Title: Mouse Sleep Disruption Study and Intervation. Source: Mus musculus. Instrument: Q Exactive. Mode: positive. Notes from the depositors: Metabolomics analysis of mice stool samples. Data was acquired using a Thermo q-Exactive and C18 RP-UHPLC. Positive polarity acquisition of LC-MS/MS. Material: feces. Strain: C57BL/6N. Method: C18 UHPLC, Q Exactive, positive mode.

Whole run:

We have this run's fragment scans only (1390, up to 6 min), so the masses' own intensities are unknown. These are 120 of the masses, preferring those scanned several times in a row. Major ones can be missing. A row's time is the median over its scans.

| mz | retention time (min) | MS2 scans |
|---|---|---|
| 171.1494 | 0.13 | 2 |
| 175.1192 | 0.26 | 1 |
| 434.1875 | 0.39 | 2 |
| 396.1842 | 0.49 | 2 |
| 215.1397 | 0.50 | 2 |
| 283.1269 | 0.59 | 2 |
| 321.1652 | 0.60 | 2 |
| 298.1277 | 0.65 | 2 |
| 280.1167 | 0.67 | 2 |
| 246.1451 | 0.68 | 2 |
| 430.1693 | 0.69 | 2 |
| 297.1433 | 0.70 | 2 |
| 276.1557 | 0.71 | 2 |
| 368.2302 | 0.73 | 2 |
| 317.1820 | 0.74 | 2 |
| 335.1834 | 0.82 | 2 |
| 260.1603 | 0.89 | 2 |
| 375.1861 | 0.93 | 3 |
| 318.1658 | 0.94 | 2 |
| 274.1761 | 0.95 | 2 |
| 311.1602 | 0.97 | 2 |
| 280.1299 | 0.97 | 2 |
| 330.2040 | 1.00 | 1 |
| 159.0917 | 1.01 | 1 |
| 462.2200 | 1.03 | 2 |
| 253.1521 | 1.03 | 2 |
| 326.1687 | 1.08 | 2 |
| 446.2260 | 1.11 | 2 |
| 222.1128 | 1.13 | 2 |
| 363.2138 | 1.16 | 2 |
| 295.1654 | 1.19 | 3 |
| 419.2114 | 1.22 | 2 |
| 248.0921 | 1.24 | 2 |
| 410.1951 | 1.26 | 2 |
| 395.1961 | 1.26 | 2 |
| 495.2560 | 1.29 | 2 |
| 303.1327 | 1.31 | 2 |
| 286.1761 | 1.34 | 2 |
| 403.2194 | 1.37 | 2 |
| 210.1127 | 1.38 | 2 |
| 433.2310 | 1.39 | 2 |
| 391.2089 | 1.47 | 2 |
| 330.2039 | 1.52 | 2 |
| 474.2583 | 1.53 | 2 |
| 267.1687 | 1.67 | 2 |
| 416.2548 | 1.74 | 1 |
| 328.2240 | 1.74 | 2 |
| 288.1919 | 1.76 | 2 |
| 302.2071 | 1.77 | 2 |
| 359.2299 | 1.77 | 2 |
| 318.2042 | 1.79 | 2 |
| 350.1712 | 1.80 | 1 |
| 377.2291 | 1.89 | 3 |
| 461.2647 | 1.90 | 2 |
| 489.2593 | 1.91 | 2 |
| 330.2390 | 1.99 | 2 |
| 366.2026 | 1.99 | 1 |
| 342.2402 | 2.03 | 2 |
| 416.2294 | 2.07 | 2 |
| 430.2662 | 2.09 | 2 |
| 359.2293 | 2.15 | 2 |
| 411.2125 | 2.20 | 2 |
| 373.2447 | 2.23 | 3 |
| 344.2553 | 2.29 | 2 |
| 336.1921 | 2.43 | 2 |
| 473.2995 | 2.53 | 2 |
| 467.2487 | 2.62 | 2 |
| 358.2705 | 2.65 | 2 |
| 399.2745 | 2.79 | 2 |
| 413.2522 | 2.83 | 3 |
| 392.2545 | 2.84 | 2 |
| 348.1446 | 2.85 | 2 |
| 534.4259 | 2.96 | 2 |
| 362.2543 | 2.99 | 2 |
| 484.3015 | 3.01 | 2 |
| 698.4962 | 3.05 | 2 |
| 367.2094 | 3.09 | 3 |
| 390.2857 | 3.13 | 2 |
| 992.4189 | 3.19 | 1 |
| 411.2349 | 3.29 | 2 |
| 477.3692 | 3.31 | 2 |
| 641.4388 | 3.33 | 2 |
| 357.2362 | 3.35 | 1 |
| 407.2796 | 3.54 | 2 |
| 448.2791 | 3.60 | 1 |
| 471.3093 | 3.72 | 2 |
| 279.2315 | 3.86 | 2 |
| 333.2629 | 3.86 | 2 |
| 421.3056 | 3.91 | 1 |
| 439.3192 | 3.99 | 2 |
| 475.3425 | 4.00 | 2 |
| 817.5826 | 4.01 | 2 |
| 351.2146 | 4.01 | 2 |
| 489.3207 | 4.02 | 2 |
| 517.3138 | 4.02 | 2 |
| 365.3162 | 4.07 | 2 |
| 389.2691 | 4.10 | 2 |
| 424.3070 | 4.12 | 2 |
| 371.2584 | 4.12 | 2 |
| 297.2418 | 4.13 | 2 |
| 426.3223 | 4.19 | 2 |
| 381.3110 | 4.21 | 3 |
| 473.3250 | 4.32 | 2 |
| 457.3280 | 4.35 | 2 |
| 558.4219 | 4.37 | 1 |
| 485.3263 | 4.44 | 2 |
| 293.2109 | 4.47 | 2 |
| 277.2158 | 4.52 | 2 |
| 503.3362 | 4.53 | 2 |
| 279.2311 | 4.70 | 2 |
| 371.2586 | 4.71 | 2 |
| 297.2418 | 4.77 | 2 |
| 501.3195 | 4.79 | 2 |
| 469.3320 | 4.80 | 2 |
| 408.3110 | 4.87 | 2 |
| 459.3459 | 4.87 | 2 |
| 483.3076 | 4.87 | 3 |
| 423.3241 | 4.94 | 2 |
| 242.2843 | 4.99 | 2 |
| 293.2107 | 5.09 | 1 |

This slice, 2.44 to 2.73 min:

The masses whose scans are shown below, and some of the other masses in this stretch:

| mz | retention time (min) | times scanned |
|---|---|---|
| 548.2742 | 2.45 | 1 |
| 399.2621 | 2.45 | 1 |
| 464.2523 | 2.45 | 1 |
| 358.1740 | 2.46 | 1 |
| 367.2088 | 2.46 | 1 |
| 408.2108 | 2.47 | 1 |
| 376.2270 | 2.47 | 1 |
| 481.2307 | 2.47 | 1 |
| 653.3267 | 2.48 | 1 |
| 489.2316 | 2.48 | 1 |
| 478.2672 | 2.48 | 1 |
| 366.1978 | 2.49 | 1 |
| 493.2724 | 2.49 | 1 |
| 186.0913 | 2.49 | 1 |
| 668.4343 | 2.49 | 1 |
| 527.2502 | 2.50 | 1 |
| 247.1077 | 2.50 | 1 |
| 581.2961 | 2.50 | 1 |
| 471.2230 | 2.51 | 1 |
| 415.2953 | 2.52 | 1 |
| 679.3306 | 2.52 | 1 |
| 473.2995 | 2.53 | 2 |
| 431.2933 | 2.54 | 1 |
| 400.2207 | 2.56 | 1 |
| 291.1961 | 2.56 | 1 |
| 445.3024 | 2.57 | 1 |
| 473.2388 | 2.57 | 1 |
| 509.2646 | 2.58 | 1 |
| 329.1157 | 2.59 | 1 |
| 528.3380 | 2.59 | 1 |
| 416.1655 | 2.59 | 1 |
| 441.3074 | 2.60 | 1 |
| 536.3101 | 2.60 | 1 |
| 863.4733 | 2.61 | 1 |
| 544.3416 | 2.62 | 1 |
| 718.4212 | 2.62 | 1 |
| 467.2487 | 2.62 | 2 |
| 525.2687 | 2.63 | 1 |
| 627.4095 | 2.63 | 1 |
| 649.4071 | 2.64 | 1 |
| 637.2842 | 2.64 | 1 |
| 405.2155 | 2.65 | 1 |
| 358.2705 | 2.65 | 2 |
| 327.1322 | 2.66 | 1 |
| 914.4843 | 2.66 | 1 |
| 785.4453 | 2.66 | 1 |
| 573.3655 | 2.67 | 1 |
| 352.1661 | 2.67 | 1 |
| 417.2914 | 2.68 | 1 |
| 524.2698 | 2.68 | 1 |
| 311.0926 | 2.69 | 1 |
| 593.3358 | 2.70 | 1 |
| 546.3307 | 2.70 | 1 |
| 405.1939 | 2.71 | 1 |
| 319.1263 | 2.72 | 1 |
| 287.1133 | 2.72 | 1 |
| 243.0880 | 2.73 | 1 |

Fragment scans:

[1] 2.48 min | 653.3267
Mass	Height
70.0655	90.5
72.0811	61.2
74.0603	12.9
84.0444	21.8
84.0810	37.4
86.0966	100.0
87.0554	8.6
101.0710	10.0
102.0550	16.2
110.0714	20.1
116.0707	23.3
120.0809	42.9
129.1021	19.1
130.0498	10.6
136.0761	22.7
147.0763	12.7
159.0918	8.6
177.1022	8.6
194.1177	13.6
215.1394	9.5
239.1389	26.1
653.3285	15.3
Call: Fragments with one fitting formula: 159.0918 C10H11N2+, 147.0763 C5H11N2O3+, 136.0761 C8H10NO+, 130.0498 C5H8NO3+, 116.0707 C5H10NO2+, 102.0550 C4H8NO2+, 101.0710 C4H9N2O+, 87.0554 C3H7N2O+, 86.0966 C5H12N+, 84.0810 C5H10N+, 84.0444 C4H6NO+, 74.0603 C3H8NO+, 72.0811 C4H10N+, 70.0655 C4H8N+. Often a marker: 136.0761 (tyrosine immonium), 86.0966 (leucine or isoleucine immonium), 84.0810 (lysine or pipecolate immonium); isomers are possible. No formula scored well. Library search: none.

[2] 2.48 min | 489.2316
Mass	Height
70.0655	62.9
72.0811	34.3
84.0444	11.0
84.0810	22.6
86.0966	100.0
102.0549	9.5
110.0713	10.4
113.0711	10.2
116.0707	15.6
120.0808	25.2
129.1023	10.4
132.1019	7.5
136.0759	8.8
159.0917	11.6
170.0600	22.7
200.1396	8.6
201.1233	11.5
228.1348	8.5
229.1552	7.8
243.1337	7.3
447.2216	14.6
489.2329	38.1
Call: Mass differences fit C2H2O to 447.2216. Fragments with one fitting formula: 159.0917 C10H11N2+, 116.0707 C5H10NO2+, 113.0711 C5H9N2O+, 102.0549 C4H8NO2+, 86.0966 C5H12N+, 84.0810 C5H10N+, 84.0444 C4H6NO+, 72.0811 C4H10N+, 70.0655 C4H8N+. Often a marker: 86.0966 (leucine or isoleucine immonium), 84.0810 (lysine or pipecolate immonium), 70.0655 (proline immonium); isomers are possible. No formula scored well. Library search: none.

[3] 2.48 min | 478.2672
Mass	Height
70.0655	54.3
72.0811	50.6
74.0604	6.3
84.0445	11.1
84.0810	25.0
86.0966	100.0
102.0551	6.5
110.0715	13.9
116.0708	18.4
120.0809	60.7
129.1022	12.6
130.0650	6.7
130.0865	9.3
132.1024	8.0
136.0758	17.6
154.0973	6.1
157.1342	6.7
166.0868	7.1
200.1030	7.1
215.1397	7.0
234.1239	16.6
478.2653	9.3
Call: C23H36N5O6+; most likely C23H35N5O6 as [M+H]+. No structure assigned. Estimated probability 0.90. Likely class: Polypeptides. This scan alone may not settle the call.
Fragment ions:
70.0655 = C4H8N+
72.0811 = C4H10N+
74.0604 = C3H8NO+
84.0445 = C4H6NO+
84.0810 = C5H10N+
86.0966 = C5H12N+
102.0551 = C4H8NO2+
110.0715 = C5H8N3+
116.0708 = C5H10NO2+
130.0650 = C9H8N+
132.1024 = C6H14NO2+
136.0758 = C8H10NO+
154.0973 = C7H12N3O+
157.1342 = C8H17N2O+
166.0868 = C9H12NO2+
200.1030 = C8H14N3O3+
215.1397 = C10H19N2O3+
234.1239 = C12H16N3O2+
478.2653 = precursor
Possible structures for C23H35N5O6 [M+H]+ (probability):
CC(C)C(NC(=O)C(NC(=O)C(Cc1ccccc1)NC(=O)C(N)CC(N)=O)C(C)C)C(=O)O (in silico): 17%
none of these: 83%

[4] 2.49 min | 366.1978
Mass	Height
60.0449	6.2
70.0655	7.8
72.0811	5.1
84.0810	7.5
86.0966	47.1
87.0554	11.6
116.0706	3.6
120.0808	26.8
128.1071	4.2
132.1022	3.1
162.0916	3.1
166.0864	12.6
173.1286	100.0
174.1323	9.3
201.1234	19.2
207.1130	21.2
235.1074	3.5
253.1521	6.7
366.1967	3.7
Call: Fragments with one fitting formula: 87.0554 C3H7N2O+, 86.0966 C5H12N+, 84.0810 C5H10N+, 72.0811 C4H10N+, 70.0655 C4H8N+, 60.0449 C2H6NO+. Often a marker: 86.0966 (leucine or isoleucine immonium); isomers are possible. No formula scored well. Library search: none.

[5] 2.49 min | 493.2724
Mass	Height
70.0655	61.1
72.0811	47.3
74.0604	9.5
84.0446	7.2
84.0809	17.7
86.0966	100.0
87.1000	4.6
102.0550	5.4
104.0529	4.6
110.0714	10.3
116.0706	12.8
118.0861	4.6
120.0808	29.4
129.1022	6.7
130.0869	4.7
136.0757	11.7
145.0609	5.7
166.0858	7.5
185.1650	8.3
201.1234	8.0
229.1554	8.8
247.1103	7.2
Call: Fragments with one fitting formula: 116.0706 C5H10NO2+, 102.0550 C4H8NO2+, 86.0966 C5H12N+, 84.0809 C5H10N+, 84.0446 C4H6NO+, 74.0604 C3H8NO+, 72.0811 C4H10N+, 70.0655 C4H8N+. Often a marker: 86.0966 (leucine or isoleucine immonium), 84.0809 (lysine or pipecolate immonium), 70.0655 (proline immonium); isomers are possible. Ranked ion formulas (unconfirmed): C26H41N2O5S+, score 0.33. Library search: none.

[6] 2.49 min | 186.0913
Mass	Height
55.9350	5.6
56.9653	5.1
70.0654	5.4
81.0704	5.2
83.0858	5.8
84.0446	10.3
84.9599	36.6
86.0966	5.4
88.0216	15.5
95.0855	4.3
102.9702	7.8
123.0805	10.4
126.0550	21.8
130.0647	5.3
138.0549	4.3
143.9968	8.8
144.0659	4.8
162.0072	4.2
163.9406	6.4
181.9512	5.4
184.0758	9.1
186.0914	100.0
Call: Tentative composition C12H12NO+. May be an in-source fragment.

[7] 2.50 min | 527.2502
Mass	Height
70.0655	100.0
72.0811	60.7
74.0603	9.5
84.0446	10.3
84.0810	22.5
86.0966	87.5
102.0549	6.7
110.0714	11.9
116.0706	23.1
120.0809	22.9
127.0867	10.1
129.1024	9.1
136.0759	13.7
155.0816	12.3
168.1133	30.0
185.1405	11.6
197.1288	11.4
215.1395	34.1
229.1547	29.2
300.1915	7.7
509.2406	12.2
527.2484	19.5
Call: C25H36N4NaO7+; most likely C25H36N4O7 as [M+Na]+. No structure assigned. This ion alone may not settle the call. Estimated probability 0.78.
Fragment ions:
70.0655 = C4H8N+
72.0811 = C4H10N+
74.0603 = C3H8NO+
84.0446 = C4H6NO+
84.0810 = C5H10N+
86.0966 = C5H12N+
102.0549 = C4H8NO2+
110.0714 = C5H8N3+
116.0706 = C5H10NO2+
127.0867 = C6H11N2O+
136.0759 = C8H10NO+
155.0816 = C7H11N2O2+
168.1133 = C8H14N3O+
185.1405 = C8H17N4O+
197.1288 = C10H17N2O2+
229.1547 = C11H21N2O3+
509.2406 = C25H34N4NaO6+ (H2O lost)
527.2484 = precursor

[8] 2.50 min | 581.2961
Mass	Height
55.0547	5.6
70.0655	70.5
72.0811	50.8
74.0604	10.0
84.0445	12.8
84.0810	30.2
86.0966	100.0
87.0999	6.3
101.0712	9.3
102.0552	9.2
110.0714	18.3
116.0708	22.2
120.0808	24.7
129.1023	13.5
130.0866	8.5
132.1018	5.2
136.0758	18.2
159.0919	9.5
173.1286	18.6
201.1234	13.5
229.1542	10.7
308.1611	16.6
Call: Tentative composition C29H42N4NaO7+. This ion alone may not settle the call. Estimated probability 0.76.
Fragment ions:
55.0547 = C4H7+
70.0655 = C4H8N+
72.0811 = C4H10N+
74.0604 = C3H8NO+
84.0445 = C4H6NO+
84.0810 = C5H10N+
86.0966 = C5H12N+
101.0712 = C4H9N2O+
102.0552 = C4H8NO2+
110.0714 = C5H8N3+
116.0708 = C5H10NO2+
132.1018 = C6H14NO2+
136.0758 = C8H10NO+
159.0919 = C10H11N2+
173.1286 = C8H17N2O2+
201.1234 = C9H17N2O3+
229.1542 = C11H21N2O3+

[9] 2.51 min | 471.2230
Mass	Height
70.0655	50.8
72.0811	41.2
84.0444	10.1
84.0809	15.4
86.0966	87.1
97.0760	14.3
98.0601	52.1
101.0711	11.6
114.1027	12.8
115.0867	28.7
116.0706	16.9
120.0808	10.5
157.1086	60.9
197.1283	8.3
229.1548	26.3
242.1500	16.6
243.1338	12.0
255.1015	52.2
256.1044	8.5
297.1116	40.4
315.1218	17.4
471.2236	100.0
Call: Fragments with one fitting formula: 116.0706 C5H10NO2+, 115.0867 C5H11N2O+, 101.0711 C4H9N2O+, 97.0760 C5H9N2+, 86.0966 C5H12N+, 84.0809 C5H10N+, 84.0444 C4H6NO+, 72.0811 C4H10N+, 70.0655 C4H8N+. Often a marker: 86.0966 (leucine or isoleucine immonium), 84.0809 (lysine or pipecolate immonium), 70.0655 (proline immonium); isomers are possible. No formula scored well. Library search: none.

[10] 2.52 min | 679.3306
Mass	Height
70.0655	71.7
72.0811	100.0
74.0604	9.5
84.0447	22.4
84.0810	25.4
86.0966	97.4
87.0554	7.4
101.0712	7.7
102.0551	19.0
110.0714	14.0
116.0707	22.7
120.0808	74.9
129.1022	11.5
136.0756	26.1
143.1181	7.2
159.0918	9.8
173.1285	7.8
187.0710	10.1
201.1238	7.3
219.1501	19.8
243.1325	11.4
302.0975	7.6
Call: Tentative composition C31H47N6O11+. This scan alone may not settle the call. Estimated probability 0.90.
Fragment ions:
70.0655 = C4H8N+
72.0811 = C4H10N+
74.0604 = C3H8NO+
84.0447 = C4H6NO+
84.0810 = C5H10N+
86.0966 = C5H12N+
87.0554 = C3H7N2O+
101.0712 = C4H9N2O+
102.0551 = C4H8NO2+
110.0714 = C5H8N3+
116.0707 = C5H10NO2+
136.0756 = C8H10NO+
143.1181 = C7H15N2O+
159.0918 = C10H11N2+
173.1285 = C8H17N2O2+
187.0710 = C7H11N2O4+
201.1238 = C9H17N2O3+
219.1501 = C13H19N2O+

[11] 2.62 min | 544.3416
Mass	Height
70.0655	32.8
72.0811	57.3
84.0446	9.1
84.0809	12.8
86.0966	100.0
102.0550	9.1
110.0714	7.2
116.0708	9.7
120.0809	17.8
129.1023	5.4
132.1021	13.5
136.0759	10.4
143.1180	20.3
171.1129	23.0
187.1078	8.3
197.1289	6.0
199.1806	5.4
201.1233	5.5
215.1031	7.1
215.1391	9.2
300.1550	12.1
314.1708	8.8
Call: Fragments with one fitting formula: 116.0708 C5H10NO2+, 102.0550 C4H8NO2+, 86.0966 C5H12N+, 84.0809 C5H10N+, 84.0446 C4H6NO+, 72.0811 C4H10N+, 70.0655 C4H8N+. Often a marker: 86.0966 (leucine or isoleucine immonium), 70.0655 (proline immonium); isomers are possible. No formula scored well. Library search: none.

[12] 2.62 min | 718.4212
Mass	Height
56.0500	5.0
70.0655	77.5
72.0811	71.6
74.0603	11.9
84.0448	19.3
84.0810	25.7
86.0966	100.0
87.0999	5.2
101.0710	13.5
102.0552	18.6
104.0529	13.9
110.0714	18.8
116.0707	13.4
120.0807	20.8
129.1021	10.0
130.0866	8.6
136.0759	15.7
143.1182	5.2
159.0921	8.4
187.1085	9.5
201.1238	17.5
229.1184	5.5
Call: Tentative composition C32H64NO16+. This ion alone may not settle the call. Estimated probability 0.55.
Fragment ions:
56.0500 = C3H6N+
70.0655 = C4H8N+
72.0811 = C4H10N+
74.0603 = C3H8NO+
84.0448 = C4H6NO+
84.0810 = C5H10N+
86.0966 = C5H12N+
102.0552 = C4H8NO2+
116.0707 = C5H10NO2+
136.0759 = C8H10NO+

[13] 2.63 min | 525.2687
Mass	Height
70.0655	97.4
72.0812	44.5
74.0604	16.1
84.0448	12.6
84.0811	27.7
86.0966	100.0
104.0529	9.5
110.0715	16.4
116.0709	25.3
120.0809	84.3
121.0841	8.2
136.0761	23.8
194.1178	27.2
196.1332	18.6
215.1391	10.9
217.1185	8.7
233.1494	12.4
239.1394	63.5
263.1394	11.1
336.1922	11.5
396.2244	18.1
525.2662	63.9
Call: Mass differences fit C5H7NO3 to 396.2244. Fragments with one fitting formula: 116.0709 C5H10NO2+, 86.0966 C5H12N+, 84.0811 C5H10N+, 84.0448 C4H6NO+, 74.0604 C3H8NO+, 72.0812 C4H10N+, 70.0655 C4H8N+. Often a marker: 86.0966 (leucine or isoleucine immonium), 84.0811 (lysine or pipecolate immonium), 70.0655 (proline immonium); isomers are possible. No formula scored well. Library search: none.

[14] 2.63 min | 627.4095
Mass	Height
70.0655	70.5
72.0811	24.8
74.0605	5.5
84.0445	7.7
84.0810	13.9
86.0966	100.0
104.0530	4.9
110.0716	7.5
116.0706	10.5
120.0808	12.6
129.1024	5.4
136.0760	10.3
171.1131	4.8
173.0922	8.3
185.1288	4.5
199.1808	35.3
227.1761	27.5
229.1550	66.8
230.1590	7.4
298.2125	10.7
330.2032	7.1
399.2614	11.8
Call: Tentative composition C30H55N6O8+. Estimated probability 0.56.
Fragment ions:
70.0655 = C4H8N+
72.0811 = C4H10N+
74.0605 = C3H8NO+
84.0445 = C4H6NO+
84.0810 = C5H10N+
86.0966 = C5H12N+
110.0716 = C5H8N3+
116.0706 = C5H10NO2+
136.0760 = C8H10NO+
171.1131 = C8H15N2O2+
173.0922 = C7H13N2O3+
185.1288 = C9H17N2O2+
199.1808 = C11H23N2O+
227.1761 = C12H23N2O2+
229.1550 = C11H21N2O3+
298.2125 = C15H28N3O3+
330.2032 = C15H28N3O5+
399.2614 = C19H35N4O5+

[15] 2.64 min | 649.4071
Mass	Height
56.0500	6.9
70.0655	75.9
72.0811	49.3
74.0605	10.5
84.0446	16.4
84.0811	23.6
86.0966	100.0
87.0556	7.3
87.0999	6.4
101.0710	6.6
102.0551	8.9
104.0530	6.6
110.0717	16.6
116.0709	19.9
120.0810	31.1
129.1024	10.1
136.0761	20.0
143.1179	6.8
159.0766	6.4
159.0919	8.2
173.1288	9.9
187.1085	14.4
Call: Fragments with one fitting formula: 159.0919 C10H11N2+, 116.0709 C5H10NO2+, 102.0551 C4H8NO2+, 101.0710 C4H9N2O+, 87.0556 C3H7N2O+, 86.0966 C5H12N+, 84.0811 C5H10N+, 84.0446 C4H6NO+, 74.0605 C3H8NO+, 72.0811 C4H10N+, 70.0655 C4H8N+, 56.0500 C3H6N+. Often a marker: 86.0966 (leucine or isoleucine immonium), 84.0811 (lysine or pipecolate immonium), 84.0446 (glutamate or glutamine fragment); isomers are possible. No formula scored well. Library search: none.

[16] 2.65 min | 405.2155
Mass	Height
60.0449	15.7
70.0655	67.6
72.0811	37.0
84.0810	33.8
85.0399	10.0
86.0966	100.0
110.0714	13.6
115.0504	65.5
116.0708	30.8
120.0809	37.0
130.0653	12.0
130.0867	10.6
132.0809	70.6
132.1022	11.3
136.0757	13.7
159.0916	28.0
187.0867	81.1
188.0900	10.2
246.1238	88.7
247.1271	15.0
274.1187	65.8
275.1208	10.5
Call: C20H29N4O5+; most likely C20H28N4O5 as [M+H]+. No structure assigned. Estimated probability 0.99. Likely class: Carboxylic acids and derivatives.
Fragment ions:
60.0449 = C2H6NO+
70.0655 = C4H8N+
72.0811 = C4H10N+
84.0810 = C5H10N+
85.0399 = C3H5N2O+
86.0966 = C5H12N+
110.0714 = C5H8N3+
115.0504 = C4H7N2O2+
116.0708 = C5H10NO2+
130.0653 = C9H8N+
132.0809 = C9H10N+
132.1022 = C6H14NO2+
136.0757 = C8H10NO+
159.0916 = C10H11N2+
187.0867 = C11H11N2O+
246.1238 = C13H16N3O2+ (C7H13NO3 lost)
274.1187 = C14H16N3O3+ (C6H13NO2 lost)
Possible structures for C20H28N4O5 [M+H]+ (probability):
CCC(C)C(NC(=O)C(Cc1c[nH]c2ccccc12)NC(=O)C(N)CO)C(=O)O: 22%
CC(C)CC(NC(=O)C(Cc1c[nH]c2ccccc12)NC(=O)C(N)CO)C(=O)O: 9%
none of these: 69%

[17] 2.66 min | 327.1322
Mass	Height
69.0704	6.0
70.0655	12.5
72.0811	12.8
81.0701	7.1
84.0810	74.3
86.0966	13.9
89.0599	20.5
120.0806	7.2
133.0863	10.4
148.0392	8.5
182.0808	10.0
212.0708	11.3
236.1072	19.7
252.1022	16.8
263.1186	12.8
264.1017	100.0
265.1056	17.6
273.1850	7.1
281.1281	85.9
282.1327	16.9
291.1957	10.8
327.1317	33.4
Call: C18H19N2O4+; most likely C18H18N2O4 as [M+H]+. No structure assigned. Estimated probability 0.80.
Fragment ions:
69.0704 = C5H9+
70.0655 = C4H8N+
72.0811 = C4H10N+
81.0701 = C6H9+
84.0810 = C5H10N+
86.0966 = C5H12N+
148.0392 = C8H6NO2+ (C10H13NO2 lost)
182.0808 = C9H12NO3+ (C9H7NO lost)
212.0708 = C13H10NO2+ (C5H9NO2 lost)
236.1072 = C16H14NO+ (C2H5NO3 lost)
252.1022 = C16H14NO2+ (C2H5NO2 lost)
263.1186 = C17H15N2O+ (CH2O2 + H2O lost)
264.1017 = C17H14NO2+ (CH5NO2 lost)
281.1281 = C17H17N2O2+ (CH2O2 lost)
327.1317 = precursor
Possible structures for C18H18N2O4 [M+H]+ (probability):
NC(CCCCN1C(=O)c2cccc3cccc(c23)C1=O)C(=O)O (in silico): 18%
none of these: 82%

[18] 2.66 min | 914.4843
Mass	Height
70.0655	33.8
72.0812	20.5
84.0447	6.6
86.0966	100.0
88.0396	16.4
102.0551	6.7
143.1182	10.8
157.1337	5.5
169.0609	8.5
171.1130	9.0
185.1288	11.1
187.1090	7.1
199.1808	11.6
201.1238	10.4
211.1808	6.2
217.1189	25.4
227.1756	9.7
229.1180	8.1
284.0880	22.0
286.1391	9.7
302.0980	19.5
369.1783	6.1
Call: Tentative composition C40H68N9O15+. Estimated probability 0.78.
Fragment ions:
70.0655 = C4H8N+
72.0812 = C4H10N+
84.0447 = C4H6NO+
86.0966 = C5H12N+
88.0396 = C3H6NO2+
102.0551 = C4H8NO2+
143.1182 = C7H15N2O+
157.1337 = C8H17N2O+
169.0609 = C7H9N2O3+
171.1130 = C8H15N2O2+
185.1288 = C9H17N2O2+
187.1090 = C8H15N2O3+
199.1808 = C11H23N2O+
201.1238 = C9H17N2O3+
211.1808 = C12H23N2O+
227.1756 = C12H23N2O2+
229.1180 = C10H17N2O4+

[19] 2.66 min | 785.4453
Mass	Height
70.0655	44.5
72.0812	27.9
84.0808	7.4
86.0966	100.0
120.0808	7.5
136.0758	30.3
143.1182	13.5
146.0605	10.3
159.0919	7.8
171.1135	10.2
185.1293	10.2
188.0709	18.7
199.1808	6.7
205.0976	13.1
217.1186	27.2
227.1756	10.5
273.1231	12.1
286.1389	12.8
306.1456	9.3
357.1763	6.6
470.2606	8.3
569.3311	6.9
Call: Fragments with one fitting formula: 159.0919 C10H11N2+, 86.0966 C5H12N+, 84.0808 C5H10N+, 72.0812 C4H10N+, 70.0655 C4H8N+. Often a marker: 86.0966 (leucine or isoleucine immonium), 70.0655 (proline immonium); isomers are possible. No formula scored well. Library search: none.

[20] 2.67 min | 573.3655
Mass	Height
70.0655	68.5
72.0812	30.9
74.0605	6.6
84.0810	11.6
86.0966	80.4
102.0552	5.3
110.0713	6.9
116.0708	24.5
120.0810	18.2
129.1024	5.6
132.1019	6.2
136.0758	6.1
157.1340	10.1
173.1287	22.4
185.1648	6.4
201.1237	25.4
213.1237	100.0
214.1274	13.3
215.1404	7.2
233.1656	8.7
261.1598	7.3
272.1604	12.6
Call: Fragments with one fitting formula: 116.0708 C5H10NO2+, 102.0552 C4H8NO2+, 86.0966 C5H12N+, 84.0810 C5H10N+, 74.0605 C3H8NO+, 72.0812 C4H10N+, 70.0655 C4H8N+. Often a marker: 86.0966 (leucine or isoleucine immonium), 70.0655 (proline immonium); isomers are possible. No formula scored well. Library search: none.

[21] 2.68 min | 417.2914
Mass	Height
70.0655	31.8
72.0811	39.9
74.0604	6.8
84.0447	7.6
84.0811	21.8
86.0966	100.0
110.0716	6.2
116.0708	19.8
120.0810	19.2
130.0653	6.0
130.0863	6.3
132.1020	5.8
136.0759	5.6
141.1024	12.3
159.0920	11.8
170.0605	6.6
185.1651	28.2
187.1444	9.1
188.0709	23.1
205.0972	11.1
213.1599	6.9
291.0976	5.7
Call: Fragments with one fitting formula: 130.0653 C9H8N+, 116.0708 C5H10NO2+, 86.0966 C5H12N+, 84.0811 C5H10N+, 84.0447 C4H6NO+, 74.0604 C3H8NO+, 72.0811 C4H10N+, 70.0655 C4H8N+. Often a marker: 86.0966 (leucine or isoleucine immonium), 84.0811 (lysine or pipecolate immonium), 70.0655 (proline immonium); isomers are possible. No formula scored well. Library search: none.

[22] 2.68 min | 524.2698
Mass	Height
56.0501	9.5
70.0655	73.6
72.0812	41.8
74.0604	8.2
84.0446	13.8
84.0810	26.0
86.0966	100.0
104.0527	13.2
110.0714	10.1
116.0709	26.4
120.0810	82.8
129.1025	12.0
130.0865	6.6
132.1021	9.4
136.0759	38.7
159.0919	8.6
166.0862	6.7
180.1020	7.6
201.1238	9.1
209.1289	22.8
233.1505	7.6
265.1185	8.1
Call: Fragments with one fitting formula: 159.0919 C10H11N2+, 116.0709 C5H10NO2+, 86.0966 C5H12N+, 84.0810 C5H10N+, 84.0446 C4H6NO+, 74.0604 C3H8NO+, 72.0812 C4H10N+, 70.0655 C4H8N+, 56.0501 C3H6N+. Often a marker: 86.0966 (leucine or isoleucine immonium), 84.0810 (lysine or pipecolate immonium), 70.0655 (proline immonium); isomers are possible. No formula scored well. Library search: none.

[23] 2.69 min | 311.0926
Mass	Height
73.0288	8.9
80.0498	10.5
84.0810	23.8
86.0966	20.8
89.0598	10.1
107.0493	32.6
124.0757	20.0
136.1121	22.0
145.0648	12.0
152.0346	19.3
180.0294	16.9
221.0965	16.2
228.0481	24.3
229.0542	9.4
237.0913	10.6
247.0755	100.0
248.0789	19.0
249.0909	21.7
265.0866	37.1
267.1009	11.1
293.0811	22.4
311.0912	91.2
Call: Mass differences fit H2O to 293.0811, CH2O2 to 265.0866, CH2O2 + H2O to 247.0755, C2H2O3 to 237.0913. Fragments with one fitting formula: 136.1121 C9H14N+, 89.0598 C4H9O2+, 86.0966 C5H12N+, 84.0810 C5H10N+, 80.0498 C5H6N+, 73.0288 C3H5O2+. Often a marker: 86.0966 (leucine or isoleucine immonium), 84.0810 (lysine or pipecolate immonium); isomers are possible. No formula scored well. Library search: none.

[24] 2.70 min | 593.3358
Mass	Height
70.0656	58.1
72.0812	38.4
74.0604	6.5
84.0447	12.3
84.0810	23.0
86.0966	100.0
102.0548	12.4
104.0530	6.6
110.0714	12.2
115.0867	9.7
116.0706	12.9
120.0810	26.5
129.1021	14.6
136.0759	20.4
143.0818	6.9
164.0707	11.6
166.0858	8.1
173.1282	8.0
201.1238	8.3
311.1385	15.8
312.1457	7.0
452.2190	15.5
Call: Fragments with one fitting formula: 116.0706 C5H10NO2+, 115.0867 C5H11N2O+, 102.0548 C4H8NO2+, 86.0966 C5H12N+, 84.0810 C5H10N+, 84.0447 C4H6NO+, 74.0604 C3H8NO+, 72.0812 C4H10N+, 70.0656 C4H8N+. Often a marker: 86.0966 (leucine or isoleucine immonium), 84.0810 (lysine or pipecolate immonium), 70.0656 (proline immonium); isomers are possible. No formula scored well. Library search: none.

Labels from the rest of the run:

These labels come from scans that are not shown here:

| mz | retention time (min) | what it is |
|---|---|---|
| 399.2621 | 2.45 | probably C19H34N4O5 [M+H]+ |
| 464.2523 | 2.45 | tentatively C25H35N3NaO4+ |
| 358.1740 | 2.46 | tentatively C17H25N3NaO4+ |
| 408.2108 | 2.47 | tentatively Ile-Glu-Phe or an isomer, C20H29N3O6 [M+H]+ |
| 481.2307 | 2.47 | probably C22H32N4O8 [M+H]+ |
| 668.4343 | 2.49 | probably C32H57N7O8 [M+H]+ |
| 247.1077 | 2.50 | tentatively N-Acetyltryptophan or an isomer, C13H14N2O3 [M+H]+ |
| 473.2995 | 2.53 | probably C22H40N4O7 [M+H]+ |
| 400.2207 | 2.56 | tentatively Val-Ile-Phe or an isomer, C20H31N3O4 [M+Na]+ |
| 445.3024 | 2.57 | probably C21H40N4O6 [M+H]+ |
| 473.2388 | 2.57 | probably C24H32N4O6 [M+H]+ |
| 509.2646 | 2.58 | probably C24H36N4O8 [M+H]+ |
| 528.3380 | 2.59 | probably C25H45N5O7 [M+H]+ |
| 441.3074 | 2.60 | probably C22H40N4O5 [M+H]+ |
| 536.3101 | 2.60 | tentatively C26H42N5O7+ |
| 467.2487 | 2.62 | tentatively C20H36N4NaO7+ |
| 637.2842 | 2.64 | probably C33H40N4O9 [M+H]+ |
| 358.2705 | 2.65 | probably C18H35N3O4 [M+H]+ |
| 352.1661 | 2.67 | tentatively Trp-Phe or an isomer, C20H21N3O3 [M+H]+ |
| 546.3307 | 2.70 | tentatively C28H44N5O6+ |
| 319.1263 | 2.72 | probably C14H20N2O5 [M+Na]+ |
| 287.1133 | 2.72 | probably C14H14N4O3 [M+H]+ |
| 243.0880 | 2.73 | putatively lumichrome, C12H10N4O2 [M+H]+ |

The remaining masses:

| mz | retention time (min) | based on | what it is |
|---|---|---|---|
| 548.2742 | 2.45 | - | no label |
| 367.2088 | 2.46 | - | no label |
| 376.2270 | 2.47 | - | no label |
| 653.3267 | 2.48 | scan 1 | no label |
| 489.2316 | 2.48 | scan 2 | no label |
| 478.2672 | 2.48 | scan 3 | probably C23H35N5O6 [M+H]+ |
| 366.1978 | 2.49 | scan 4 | no label |
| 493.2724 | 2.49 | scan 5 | no label |
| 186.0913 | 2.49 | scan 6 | tentatively C12H12NO+ |
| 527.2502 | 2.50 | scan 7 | probably C25H36N4O7 [M+Na]+ |
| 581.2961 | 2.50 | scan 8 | tentatively C29H42N4NaO7+ |
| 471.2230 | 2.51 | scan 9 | no label |
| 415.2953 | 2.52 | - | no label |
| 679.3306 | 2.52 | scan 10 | tentatively C31H47N6O11+ |
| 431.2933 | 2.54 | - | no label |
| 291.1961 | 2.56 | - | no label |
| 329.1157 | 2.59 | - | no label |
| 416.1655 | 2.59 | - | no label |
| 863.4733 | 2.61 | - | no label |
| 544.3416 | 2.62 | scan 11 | no label |
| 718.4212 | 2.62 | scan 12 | tentatively C32H64NO16+ |
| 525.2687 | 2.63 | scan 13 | no label |
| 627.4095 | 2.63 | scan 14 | tentatively C30H55N6O8+ |
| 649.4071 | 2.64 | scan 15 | no label |
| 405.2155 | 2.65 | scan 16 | probably C20H28N4O5 [M+H]+ |
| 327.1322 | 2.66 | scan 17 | probably C18H18N2O4 [M+H]+ |
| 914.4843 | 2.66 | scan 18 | tentatively C40H68N9O15+ |
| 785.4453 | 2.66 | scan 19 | no label |
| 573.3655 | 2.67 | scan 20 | no label |
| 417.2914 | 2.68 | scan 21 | no label |
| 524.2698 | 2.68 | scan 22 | no label |
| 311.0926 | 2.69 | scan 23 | no label |
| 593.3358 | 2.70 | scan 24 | no label |
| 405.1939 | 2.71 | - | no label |